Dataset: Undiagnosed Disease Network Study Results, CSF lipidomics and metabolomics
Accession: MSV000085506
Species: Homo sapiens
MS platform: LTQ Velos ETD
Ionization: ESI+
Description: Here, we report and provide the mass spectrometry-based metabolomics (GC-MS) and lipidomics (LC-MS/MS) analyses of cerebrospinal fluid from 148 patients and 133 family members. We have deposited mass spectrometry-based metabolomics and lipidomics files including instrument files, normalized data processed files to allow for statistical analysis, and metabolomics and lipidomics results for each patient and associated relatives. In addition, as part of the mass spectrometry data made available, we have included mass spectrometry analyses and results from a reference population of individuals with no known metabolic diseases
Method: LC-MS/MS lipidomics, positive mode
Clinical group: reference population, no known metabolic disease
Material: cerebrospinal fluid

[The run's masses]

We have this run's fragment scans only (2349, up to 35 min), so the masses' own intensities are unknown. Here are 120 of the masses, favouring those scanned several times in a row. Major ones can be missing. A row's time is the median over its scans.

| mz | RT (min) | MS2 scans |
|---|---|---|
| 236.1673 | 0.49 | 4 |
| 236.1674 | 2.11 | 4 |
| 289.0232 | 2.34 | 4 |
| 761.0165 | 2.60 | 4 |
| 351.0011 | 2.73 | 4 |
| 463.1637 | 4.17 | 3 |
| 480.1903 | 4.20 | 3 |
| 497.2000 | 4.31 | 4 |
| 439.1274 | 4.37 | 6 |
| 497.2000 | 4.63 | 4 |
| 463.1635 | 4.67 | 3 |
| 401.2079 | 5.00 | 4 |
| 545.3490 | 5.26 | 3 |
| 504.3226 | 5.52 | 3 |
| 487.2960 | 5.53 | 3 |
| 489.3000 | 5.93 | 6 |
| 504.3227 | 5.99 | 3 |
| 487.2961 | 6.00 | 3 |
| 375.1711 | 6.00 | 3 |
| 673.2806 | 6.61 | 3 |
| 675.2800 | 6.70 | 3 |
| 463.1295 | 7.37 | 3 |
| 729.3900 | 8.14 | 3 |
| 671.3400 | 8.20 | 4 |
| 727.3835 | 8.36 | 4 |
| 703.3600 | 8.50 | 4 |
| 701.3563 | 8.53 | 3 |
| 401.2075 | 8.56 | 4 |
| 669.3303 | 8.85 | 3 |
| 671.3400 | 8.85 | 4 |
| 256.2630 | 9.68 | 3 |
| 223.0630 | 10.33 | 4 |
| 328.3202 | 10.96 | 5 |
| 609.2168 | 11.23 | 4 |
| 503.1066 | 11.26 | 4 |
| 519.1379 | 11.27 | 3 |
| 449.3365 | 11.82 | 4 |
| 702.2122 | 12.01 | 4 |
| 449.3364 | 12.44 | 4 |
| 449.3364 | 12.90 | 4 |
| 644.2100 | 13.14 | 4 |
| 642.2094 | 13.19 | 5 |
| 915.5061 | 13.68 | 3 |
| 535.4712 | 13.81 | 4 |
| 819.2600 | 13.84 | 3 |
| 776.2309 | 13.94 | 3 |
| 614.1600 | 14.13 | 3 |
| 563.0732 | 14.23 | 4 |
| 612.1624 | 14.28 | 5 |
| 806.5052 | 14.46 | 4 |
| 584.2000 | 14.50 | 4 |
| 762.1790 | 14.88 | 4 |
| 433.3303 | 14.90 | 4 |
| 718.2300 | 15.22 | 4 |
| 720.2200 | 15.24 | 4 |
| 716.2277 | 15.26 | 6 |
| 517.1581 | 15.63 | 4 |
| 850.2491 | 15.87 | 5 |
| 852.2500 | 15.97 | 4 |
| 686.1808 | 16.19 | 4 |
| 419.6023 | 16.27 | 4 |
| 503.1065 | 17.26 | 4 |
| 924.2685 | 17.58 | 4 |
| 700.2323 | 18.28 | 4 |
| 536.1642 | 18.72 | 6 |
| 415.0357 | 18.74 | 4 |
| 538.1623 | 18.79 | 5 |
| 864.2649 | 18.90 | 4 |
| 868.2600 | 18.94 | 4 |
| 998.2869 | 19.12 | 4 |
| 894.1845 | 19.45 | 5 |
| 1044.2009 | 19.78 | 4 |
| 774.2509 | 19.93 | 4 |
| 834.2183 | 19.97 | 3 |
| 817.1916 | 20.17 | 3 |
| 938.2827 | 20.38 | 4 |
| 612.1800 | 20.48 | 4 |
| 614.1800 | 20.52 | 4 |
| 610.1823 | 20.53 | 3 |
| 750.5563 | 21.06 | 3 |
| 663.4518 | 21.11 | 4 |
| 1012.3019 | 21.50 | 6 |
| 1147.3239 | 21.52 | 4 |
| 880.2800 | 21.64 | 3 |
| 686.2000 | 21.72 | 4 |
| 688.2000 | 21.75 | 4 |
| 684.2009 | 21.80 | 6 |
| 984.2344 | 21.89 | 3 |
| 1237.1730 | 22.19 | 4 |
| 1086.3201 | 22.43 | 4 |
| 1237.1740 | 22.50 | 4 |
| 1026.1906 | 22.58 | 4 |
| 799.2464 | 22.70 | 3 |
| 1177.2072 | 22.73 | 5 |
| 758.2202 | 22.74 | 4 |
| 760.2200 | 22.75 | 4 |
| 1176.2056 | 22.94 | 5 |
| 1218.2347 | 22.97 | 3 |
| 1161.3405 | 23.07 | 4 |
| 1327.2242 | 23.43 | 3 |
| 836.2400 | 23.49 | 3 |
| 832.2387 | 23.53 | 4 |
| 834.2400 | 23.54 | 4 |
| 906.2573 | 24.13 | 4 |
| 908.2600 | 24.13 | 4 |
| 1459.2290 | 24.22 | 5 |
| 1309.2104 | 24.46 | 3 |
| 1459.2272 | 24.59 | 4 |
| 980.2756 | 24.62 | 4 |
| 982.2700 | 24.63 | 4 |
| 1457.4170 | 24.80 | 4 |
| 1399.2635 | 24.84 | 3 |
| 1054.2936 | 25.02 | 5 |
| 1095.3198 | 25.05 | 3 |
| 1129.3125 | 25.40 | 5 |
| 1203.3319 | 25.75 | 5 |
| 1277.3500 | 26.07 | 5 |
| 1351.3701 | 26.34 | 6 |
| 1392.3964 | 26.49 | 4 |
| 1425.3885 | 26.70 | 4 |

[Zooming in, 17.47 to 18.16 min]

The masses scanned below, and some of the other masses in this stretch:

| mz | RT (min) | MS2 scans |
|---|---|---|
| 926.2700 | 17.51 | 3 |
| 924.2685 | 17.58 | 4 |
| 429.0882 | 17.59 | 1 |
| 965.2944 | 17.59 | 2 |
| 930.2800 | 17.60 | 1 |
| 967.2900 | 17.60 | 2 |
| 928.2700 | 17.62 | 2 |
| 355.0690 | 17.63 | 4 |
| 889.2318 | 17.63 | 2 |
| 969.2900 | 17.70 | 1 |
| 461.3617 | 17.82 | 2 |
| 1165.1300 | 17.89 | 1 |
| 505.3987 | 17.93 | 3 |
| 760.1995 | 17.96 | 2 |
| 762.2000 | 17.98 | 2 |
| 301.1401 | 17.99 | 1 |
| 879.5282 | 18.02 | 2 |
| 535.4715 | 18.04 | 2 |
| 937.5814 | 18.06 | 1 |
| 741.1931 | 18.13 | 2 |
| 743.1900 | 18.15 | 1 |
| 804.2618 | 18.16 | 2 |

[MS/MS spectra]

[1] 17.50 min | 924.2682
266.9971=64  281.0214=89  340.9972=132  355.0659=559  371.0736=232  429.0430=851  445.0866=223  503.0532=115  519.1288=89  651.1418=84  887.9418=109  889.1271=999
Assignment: Reads as siloxane background ion. This scan alone may not settle the call. Estimated probability 0.93.

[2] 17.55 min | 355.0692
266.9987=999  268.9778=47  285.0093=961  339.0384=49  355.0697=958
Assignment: Reads as siloxane background ion. Estimated probability 0.95.

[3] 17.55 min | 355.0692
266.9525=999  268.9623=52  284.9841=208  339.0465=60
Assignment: Reads as inorganic or metal-containing ion. Estimated probability 0.80.

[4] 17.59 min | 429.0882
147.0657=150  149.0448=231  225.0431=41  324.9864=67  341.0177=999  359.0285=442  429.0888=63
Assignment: Reads as siloxane background ion. Estimated probability 0.95.

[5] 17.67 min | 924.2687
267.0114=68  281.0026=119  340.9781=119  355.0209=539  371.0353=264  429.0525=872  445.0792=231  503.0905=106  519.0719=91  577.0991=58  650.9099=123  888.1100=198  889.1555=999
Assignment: Reads as siloxane background ion. This scan alone may not settle the call. Estimated probability 0.93.

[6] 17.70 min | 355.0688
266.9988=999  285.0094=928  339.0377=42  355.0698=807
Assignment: Reads as siloxane background ion. Estimated probability 0.95.

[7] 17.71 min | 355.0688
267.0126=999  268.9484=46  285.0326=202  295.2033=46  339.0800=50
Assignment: Reads as siloxane background ion. This scan alone may not settle the call. Estimated probability 0.93.

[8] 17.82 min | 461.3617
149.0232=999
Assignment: Likely formula C29H48O4 ([M+H]+, ion C29H49O4+). Estimated probability 0.97.
Assigned peaks:
  149.0232: C8H5O3+
Possible structures for C29H48O4 [M+H]+ (probability):
  1-O-decyl 2-O-undecyl benzene-1,2-dicarboxylate, CCCCCCCCCCCOC(=O)c1ccccc1C(=O)OCCCCCCCCCC, p=0.25
  CCCCCCCCCCCCCCOC(=O)c1ccccc1C(=O)OC(C(C)C)C(C)C, p=0.04
  2-O-heptan-2-yl 1-O-tetradecyl benzene-1,2-dicarboxylate, CCCCCCCCCCCCCCOC(=O)c1ccccc1C(=O)OC(C)CCCCC, p=0.03
  1-O-decyl 2-O-(9-methyldecyl) benzene-1,2-dicarboxylate, CCCCCCCCCCOC(=O)c1ccccc1C(=O)OCCCCCCCCC(C)C, p=0.03
  something else, p=0.65

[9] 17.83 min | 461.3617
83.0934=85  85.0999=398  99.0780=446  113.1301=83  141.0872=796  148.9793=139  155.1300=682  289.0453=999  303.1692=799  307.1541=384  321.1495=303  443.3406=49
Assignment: Composition C29H49O4+; not identified further. This scan alone may not settle the call. Much of the strong signal is not assigned to this ion.

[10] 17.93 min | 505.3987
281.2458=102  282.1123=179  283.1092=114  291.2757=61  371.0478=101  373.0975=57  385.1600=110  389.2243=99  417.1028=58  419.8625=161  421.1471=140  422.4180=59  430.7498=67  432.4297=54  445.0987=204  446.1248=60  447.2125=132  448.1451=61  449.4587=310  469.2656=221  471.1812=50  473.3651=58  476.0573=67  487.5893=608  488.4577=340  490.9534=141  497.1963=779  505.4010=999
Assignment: Ion formula probably C30H53N2O4+. This scan alone may not settle the call. Much of the strong signal is not assigned to this ion.

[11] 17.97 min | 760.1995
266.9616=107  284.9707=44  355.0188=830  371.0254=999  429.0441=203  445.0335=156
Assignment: Reads as siloxane background ion. This scan alone may not settle the call. Estimated probability 0.93.

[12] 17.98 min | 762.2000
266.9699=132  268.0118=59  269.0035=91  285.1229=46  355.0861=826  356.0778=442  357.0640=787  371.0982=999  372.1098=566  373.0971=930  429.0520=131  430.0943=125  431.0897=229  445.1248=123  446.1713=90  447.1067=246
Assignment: Reads as siloxane background ion. This scan alone may not settle the call. Estimated probability 0.93.

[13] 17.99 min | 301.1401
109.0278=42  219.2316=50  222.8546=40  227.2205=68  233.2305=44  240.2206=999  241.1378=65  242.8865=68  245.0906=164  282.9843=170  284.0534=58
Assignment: Composition C16H22NaO4+; not identified further. Another ion of the same compound would help confirm this.

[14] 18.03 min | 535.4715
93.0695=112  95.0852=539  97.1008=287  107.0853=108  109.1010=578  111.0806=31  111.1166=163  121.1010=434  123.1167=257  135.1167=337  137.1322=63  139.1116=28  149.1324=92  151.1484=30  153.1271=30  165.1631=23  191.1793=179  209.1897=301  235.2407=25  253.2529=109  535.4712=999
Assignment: Ion formula probably C34H63O4+.
Assigned peaks:
  93.0695: C7H9+
  95.0852: C7H11+
  97.1008: C7H13+
  107.0853: C8H11+
  109.1010: C8H13+
  111.0806: C7H11O+
  111.1166: C8H15+
  121.1010: C9H13+
  123.1167: C9H15+
  135.1167: C10H15+
  137.1322: C10H17+
  139.1116: C9H15O+
  149.1324: C11H17+
  151.1484: C11H19+
  153.1271: C10H17O+
  165.1631: C12H21+
  191.1793: C14H23+
  209.1897: C14H25O+
  235.2407: C17H31+
  253.2529: C17H33O+
  535.4712: C34H63O4+ precursor

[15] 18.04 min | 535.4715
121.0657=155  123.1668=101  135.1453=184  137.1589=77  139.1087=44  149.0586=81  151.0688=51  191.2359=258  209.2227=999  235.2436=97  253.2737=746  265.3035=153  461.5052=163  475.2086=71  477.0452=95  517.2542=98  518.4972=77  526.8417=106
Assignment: Composition C34H63O4+; not identified further. This scan alone may not settle the call.

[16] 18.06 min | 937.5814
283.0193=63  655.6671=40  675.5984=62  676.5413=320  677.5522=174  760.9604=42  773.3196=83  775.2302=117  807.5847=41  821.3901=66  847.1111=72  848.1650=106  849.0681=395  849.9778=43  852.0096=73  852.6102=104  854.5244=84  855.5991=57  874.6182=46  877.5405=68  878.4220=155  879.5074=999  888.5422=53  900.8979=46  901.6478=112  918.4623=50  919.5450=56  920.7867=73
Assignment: Tentatively the lipid PI 42:7 (C51H85O13P, [M+H]+). Estimated probability 0.58.
Assigned peaks:
  855.5991: C51H83O10+ loss of H3O3P
  879.5074: C47H76O13P+ loss of C4H10

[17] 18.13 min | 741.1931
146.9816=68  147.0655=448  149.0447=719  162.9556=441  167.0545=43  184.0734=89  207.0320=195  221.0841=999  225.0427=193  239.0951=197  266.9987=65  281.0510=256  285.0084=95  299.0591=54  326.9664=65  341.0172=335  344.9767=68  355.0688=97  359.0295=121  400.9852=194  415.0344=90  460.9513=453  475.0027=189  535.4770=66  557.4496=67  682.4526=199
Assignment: Reads as siloxane background ion. Estimated probability 0.95.

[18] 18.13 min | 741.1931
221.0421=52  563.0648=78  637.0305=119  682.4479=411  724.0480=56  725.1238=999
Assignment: Reads as siloxane background ion. This scan alone may not settle the call. Estimated probability 0.93.

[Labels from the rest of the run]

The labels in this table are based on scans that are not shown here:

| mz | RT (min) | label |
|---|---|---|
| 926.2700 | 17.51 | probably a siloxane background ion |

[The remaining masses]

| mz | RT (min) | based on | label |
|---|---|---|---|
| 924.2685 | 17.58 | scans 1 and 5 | probably a siloxane background ion |
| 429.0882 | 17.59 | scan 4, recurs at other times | probably a siloxane background ion (perhaps background, or a peak's tail) |
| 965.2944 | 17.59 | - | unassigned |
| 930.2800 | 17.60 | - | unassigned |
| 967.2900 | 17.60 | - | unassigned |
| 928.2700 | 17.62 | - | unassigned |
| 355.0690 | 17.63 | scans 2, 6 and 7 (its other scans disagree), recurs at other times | probably a siloxane background ion (perhaps background, or a peak's tail) |
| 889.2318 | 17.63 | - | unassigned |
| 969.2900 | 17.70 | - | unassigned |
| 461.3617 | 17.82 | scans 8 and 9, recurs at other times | probably C29H48O4 [M+H]+ (perhaps background, or a peak's tail) |
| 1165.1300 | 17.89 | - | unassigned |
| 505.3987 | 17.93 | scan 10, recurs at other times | tentatively C30H53N2O4+ (the spectrum may be mixed) (perhaps background, or a peak's tail) |
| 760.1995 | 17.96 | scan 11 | probably a siloxane background ion |
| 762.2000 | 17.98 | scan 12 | probably a siloxane background ion |
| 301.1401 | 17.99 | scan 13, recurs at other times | probably C16H22NaO4+ (perhaps background, or a peak's tail) |
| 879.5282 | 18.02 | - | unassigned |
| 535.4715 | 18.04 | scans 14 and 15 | tentatively C34H63O4+ |
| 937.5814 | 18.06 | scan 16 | tentatively PI 42:7, C51H85O13P [M+H]+ |
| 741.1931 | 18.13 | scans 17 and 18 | probably a siloxane background ion |
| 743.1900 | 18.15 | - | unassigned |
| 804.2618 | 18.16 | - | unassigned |